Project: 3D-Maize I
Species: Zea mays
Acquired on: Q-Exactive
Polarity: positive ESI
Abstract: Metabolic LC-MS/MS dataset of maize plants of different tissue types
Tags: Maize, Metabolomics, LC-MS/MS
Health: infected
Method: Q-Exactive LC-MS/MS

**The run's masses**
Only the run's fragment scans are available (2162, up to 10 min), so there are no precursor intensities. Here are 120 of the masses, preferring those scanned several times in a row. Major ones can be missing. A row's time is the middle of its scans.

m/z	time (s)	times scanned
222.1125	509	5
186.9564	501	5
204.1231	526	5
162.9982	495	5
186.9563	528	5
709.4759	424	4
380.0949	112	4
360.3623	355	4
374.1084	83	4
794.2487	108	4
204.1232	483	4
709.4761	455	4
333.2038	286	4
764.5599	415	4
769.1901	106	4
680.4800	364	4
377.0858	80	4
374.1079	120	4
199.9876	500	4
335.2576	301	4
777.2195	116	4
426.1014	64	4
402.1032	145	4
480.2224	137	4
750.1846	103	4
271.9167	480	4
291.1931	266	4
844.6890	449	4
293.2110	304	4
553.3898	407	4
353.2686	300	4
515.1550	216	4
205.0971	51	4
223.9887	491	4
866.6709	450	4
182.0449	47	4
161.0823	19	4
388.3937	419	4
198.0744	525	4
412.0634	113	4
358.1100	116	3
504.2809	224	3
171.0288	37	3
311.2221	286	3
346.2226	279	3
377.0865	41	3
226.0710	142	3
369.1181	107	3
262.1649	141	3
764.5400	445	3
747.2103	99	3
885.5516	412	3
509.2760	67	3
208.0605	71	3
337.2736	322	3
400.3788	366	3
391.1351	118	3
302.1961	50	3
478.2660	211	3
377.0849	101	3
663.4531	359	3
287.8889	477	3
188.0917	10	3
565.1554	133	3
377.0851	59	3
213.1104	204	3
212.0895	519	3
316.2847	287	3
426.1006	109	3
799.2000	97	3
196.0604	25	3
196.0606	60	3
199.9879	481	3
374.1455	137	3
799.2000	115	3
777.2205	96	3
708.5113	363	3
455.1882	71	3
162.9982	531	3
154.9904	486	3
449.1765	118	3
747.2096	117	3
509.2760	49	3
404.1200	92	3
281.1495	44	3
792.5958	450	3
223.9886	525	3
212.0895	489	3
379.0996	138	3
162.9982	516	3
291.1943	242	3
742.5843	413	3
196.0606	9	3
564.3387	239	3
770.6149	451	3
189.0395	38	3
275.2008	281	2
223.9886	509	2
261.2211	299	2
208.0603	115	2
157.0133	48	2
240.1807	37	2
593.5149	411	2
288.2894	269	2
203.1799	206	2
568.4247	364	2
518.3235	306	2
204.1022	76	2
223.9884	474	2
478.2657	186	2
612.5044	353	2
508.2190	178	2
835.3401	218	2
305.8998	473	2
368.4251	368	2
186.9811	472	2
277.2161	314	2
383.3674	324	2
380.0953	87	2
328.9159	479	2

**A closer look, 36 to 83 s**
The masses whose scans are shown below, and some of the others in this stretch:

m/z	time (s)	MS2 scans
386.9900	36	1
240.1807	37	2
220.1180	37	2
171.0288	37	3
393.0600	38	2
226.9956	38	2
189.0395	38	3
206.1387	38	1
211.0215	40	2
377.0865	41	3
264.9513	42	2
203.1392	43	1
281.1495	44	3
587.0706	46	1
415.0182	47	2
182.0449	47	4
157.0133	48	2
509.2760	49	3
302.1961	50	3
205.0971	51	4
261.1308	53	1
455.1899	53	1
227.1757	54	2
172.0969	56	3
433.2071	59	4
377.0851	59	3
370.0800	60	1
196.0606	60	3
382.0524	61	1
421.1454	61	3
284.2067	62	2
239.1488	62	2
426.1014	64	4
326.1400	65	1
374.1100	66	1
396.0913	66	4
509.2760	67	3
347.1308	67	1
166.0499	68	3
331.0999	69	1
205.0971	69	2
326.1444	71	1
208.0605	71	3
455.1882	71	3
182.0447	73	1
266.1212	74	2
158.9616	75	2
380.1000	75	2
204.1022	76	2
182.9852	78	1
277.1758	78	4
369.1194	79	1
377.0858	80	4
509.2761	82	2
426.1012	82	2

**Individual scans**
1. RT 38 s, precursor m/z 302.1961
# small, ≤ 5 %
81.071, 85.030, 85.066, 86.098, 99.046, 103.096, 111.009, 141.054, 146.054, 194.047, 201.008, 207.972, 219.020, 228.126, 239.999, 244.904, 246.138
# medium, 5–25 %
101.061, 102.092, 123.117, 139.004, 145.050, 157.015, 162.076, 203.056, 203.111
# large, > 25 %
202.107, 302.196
Likely formula C15H27NO5 ([M+H]+, ion C15H28NO5+).
Peak assignments: m/z 102.092 C5H12NO+; m/z 123.117 C9H15+; m/z 145.050 C6H9O4+; m/z 162.076 C6H12NO4+; m/z 202.107 C9H16NO4+; m/z 302.196 precursor
Chance of each structure for C15H27NO5 [M+H]+: CC1(C)CC(O)CC(C)(C)N1CCOC(=O)CCC(=O)O (0.52); not listed (0.48)

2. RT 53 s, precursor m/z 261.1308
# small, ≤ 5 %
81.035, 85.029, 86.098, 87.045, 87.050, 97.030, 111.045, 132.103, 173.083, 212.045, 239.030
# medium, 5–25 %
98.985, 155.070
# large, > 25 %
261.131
Unassigned.

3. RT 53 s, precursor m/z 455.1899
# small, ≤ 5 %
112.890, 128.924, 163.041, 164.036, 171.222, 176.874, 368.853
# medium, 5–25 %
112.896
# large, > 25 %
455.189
Ion formula probably C20H32NaO10+. Another ion of the same compound would help confirm this.

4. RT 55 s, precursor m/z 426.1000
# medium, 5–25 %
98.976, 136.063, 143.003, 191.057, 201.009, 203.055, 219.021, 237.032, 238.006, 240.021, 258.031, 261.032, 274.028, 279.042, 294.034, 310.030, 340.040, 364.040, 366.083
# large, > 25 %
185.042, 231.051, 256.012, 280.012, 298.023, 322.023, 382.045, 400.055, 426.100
Composition C16H21NNaO11+; not identified further. This scan alone may not settle the call. Much of the strong signal is not assigned to this ion.

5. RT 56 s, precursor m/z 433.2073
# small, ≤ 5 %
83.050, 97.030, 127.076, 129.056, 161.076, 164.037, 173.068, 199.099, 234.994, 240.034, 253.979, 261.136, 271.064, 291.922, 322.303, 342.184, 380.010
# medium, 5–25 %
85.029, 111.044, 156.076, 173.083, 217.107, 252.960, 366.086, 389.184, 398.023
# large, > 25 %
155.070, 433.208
Fragments with one fitting formula: 155.070 C8H11O3+, 111.044 C6H7O2+.

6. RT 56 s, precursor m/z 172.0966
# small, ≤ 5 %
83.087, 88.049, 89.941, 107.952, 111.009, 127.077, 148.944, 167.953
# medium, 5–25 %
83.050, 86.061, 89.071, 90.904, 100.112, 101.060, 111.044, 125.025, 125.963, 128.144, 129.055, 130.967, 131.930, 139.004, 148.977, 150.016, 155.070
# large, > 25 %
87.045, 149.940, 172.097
Ion formula probably C8H14NO3+.
Peak assignments: m/z 83.050 C5H7O+ (loss of C3H7NO2); m/z 87.045 C4H7O2+ (loss of C4H7NO); m/z 100.112 C6H14N+ (loss of C2O3); m/z 101.060 C5H9O2+ (loss of C3H5NO); m/z 111.044 C6H7O2+ (loss of C2H7NO); m/z 129.055 C6H9O3+ (loss of C2H5N); m/z 155.070 C8H11O3+ (loss of NH3); m/z 172.097 precursor

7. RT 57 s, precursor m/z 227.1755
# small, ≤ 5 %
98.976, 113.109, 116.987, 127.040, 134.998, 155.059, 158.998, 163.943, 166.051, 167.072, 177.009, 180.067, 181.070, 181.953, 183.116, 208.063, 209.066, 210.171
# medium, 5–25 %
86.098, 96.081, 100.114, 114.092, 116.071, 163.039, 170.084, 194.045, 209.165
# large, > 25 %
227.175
Ion formula probably C12H23N2O2+.
Peak assignments: m/z 96.081 C6H10N+; m/z 114.092 C6H12NO+; m/z 116.071 C5H10NO2+; m/z 209.165 C12H21N2O+ (loss of H2O); m/z 227.175 precursor

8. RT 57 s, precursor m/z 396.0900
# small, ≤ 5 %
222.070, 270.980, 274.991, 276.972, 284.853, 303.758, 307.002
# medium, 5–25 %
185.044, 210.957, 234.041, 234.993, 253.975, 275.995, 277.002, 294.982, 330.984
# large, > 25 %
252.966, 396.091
Ion formula probably C15H19NNaO10+. This scan alone may not settle the call.

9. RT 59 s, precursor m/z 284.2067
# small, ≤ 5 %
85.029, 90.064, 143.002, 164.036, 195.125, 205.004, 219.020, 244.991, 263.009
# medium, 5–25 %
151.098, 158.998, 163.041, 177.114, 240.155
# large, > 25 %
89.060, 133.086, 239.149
Tentatively 3,6,9,12,15-Pentaoxaheptadecan-1-ol, CCOCCOCCOCCOCCOCCO (C12H26O6, [M+NH4]+). Class: Organooxygen compounds. This scan alone may not settle the call.
Peak assignments: m/z 89.060 C4H9O2+; m/z 133.086 C6H13O3+; m/z 239.149 C10H23O6+ (loss of C2H7N)
Chance of each structure for C12H26O6 [M+NH4]+: 3,6,9,12,15-Pentaoxaheptadecan-1-ol, CCOCCOCCOCCOCCOCCO (0.50); not listed (0.50)

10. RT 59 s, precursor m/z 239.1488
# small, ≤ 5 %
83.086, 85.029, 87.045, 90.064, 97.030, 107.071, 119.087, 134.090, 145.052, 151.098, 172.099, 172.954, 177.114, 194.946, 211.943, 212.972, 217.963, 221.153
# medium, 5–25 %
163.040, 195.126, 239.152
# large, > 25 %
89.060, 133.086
[M+H]+ of C10H22O6; a weak lead is pentaethylene glycol, OCCOCCOCCOCCOCCO or something close to it. This scan alone may not settle the call.
Peak assignments: m/z 85.029 C4H5O2+; m/z 89.060 C4H9O2+; m/z 133.086 C6H13O3+
Chance of each structure for C10H22O6 [M+H]+: pentaethylene glycol, OCCOCCOCCOCCOCCO (0.45); not listed (0.55)

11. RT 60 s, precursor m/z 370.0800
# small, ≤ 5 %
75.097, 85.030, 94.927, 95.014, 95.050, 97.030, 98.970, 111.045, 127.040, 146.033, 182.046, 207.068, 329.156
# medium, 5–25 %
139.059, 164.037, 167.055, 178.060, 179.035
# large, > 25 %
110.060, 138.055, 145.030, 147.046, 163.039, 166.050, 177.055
Fragments with one fitting formula: 138.055 C7H8NO2+, 110.060 C6H8NO+.

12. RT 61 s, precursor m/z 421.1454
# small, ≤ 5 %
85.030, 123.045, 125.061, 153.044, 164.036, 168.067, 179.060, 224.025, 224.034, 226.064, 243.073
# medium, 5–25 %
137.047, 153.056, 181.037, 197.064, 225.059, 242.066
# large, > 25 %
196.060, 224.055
[M+NH4]+ of C16H21NO11; probably COc1ccc2c(c1OC)OC(OC1OC(CO)C(O)C(O)C1O)C(=O)N2O or a near isomer.
Peak assignments: m/z 181.037 C8H7NO4+•; m/z 196.060 C9H10NO4+; m/z 224.055 C10H10NO5+; m/z 242.066 C10H12NO6+

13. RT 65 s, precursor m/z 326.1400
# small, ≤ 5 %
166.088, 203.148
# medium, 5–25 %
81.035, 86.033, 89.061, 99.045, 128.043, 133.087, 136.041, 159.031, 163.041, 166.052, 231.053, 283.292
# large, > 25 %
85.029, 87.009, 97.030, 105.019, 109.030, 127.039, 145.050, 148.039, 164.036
Fragments with one fitting formula: 145.050 C6H9O4+, 127.039 C6H7O3+, 105.019 C3H5O4+, 85.029 C4H5O2+.

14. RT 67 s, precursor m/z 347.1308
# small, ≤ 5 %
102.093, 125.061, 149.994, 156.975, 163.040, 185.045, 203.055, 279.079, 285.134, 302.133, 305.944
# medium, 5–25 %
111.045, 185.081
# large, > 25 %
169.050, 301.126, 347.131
Likely formula C13H24O9 ([M+Na]+, ion C13H24NaO9+). This scan alone may not settle the call.
Peak assignments: m/z 125.061 C7H9O2+; m/z 156.975 C3H2NaO6+; m/z 163.040 C9H7O3+; m/z 169.050 C8H9O4+; m/z 185.045 C8H9O5+; m/z 185.081 C9H13O4+; m/z 203.055 C8H11O6+; m/z 301.126 C12H22NaO7+ (loss of CH2O2); m/z 347.131 precursor

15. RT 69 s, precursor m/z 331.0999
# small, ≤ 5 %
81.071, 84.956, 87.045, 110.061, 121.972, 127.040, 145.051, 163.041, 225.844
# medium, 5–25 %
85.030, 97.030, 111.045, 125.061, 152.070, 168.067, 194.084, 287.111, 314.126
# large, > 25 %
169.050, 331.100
Likely formula C12H20O9 ([M+Na]+, ion C12H20NaO9+). This scan alone may not settle the call.
Peak assignments: m/z 87.045 C4H7O2+; m/z 97.030 C5H5O2+; m/z 111.045 C6H7O2+; m/z 169.050 C8H9O4+; m/z 287.111 C11H20NaO7+ (loss of CO2); m/z 331.100 precursor
Chance of each structure for C12H20O9 [M+Na]+: CC(C)OC1OC(COC(=O)CC(=O)O)C(O)C(O)C1O (in silico) (0.12); CCCOC1OC(COC(=O)CC(=O)O)C(O)C(O)C1O (in silico) (0.05); not listed (0.83)

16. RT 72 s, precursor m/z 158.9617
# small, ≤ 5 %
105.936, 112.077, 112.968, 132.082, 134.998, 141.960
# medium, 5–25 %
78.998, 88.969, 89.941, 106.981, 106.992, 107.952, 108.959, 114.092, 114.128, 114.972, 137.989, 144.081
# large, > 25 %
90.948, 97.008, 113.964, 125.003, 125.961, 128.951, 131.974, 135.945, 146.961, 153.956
Reads as salt cluster ion.

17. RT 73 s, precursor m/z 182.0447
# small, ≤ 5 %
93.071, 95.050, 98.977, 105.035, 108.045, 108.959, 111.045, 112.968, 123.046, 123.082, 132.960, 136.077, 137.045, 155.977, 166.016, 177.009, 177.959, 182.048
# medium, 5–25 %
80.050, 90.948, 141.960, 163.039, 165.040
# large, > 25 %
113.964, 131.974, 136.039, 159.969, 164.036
Likely formula C8H7NO4 ([M+H]+, ion C8H8NO4+). Much of the strong signal is not assigned to this ion.

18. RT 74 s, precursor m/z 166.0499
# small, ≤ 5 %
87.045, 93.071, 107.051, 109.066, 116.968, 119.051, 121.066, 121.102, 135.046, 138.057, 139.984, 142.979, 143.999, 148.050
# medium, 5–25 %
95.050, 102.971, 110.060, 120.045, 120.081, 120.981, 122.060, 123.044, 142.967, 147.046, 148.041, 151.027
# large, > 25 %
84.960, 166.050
Ion formula probably C8H8NO3+. May be an in-source fragment.

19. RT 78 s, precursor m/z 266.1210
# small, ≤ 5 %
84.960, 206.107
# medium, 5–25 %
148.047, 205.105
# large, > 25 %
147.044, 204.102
Likely formula C14H20NO2S ([M]+, ion C14H20NO2S+).
Peak assignments: m/z 147.044 C9H7O2+; m/z 204.102 C12H14NO2+ (loss of C2H6S)
Chance of each structure for C14H20NO2S [M]+: C[S+](C)CCCNC(=O)C=Cc1ccc(O)cc1 (in silico) (0.24); not listed (0.76)

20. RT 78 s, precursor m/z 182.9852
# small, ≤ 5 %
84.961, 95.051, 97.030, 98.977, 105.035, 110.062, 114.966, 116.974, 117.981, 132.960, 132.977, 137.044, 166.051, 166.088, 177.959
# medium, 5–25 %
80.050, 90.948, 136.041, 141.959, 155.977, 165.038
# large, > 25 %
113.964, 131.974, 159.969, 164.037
Reads as inorganic or metal-containing ion.

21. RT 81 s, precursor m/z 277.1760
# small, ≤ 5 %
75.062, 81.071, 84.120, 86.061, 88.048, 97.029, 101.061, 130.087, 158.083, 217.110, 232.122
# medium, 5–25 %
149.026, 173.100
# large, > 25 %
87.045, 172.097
Ion formula probably C12H25N2O5+.
Peak assignments: m/z 87.045 C4H7O2+; m/z 172.097 C8H14NO3+

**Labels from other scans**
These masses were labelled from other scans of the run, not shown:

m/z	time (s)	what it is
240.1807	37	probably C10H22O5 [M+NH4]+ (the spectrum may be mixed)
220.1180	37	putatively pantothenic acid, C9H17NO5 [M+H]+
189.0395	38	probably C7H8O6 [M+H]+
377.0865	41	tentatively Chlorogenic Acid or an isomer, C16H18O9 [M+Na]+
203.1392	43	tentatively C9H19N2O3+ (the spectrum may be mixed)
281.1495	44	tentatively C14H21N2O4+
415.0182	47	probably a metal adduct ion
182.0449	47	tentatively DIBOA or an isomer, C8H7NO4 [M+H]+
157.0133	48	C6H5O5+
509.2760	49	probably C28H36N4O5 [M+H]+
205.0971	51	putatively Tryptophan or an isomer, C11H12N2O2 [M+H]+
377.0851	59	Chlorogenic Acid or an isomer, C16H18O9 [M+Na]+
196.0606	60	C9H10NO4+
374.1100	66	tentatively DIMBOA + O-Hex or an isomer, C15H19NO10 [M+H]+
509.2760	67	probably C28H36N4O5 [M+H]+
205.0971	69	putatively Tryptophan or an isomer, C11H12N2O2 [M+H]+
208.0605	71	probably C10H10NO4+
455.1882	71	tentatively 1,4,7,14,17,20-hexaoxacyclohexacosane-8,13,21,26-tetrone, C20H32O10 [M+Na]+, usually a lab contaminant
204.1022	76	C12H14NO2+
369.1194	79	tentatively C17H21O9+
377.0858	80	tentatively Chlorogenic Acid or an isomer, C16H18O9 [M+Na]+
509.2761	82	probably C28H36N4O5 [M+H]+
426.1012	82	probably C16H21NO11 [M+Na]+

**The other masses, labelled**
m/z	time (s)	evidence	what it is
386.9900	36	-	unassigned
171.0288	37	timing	probably [M+H-H2O]+ of the molecule that gives 189.0395 (C7H8O6)
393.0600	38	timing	probably [M+K]+ of the molecule that gives 377.0865 (tentatively Chlorogenic Acid or an isomer)
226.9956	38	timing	probably [M+K]+ of the molecule that gives 189.0395 (C7H8O6)
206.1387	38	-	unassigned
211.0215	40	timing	probably [M+Na]+ of the molecule that gives 189.0395 (C7H8O6)
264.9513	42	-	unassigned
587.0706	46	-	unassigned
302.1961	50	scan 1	probably C15H27NO5 [M+H]+
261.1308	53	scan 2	unassigned
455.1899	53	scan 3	tentatively C20H32NaO10+
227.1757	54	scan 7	tentatively C12H23N2O2+
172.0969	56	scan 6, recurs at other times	tentatively C8H14NO3+ (perhaps background, or a peak's tail)
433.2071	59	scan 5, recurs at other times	unassigned (perhaps background, or a peak's tail)
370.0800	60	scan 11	unassigned
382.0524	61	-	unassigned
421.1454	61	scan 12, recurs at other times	likely COc1ccc2c(c1OC)OC(OC1OC(CO)C(O)C(O)C1O)C(=O)N2O or an isomer, C16H21NO11 [M+NH4]+ (perhaps background, or a peak's tail)
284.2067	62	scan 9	tentatively 3,6,9,12,15-Pentaoxaheptadecan-1-ol, C12H26O6 [M+NH4]+, usually a lab contaminant
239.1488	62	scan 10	tentatively pentaethylene glycol or an isomer, C10H22O6 [M+H]+, usually a lab contaminant
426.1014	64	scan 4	probably C16H21NNaO11+ (the spectrum may be mixed)
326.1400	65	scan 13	unassigned
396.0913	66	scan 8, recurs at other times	tentatively C15H19NNaO10+ (perhaps background, or a peak's tail)
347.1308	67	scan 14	probably C13H24O9 [M+Na]+
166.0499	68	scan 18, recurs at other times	tentatively C8H8NO3+ (perhaps background, or a peak's tail)
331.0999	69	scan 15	probably C12H20O9 [M+Na]+
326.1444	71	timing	probably [M+NH4]+ of the molecule that gives 331.0999 (C12H20O9)
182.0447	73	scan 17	probably C8H7NO4 [M+H]+ (the spectrum may be mixed)
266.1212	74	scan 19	probably C14H20NO2S [M]+
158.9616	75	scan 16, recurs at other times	probably a salt cluster ion (perhaps background, or a peak's tail)
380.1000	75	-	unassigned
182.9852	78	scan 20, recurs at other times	probably an inorganic or metal-containing ion (perhaps background, or a peak's tail)
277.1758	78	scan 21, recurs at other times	tentatively C12H25N2O5+ (perhaps background, or a peak's tail)

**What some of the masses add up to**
- At 38 s, 4 masses probably come from one molecule, C7H8O6: 189.0395 [M+H]+, 211.0215 [M+Na]+, 226.9956 [M+K]+ and 171.0288 [M+H-H2O]+.
- At 41 s, 2 masses probably come from one molecule, tentatively Chlorogenic Acid or an isomer (C16H18O9): 377.0865 [M+Na]+ and 393.0600 [M+K]+.
- At 69 s, 2 masses probably come from one molecule, C12H20O9: 331.0999 [M+Na]+ and 326.1444 [M+NH4]+.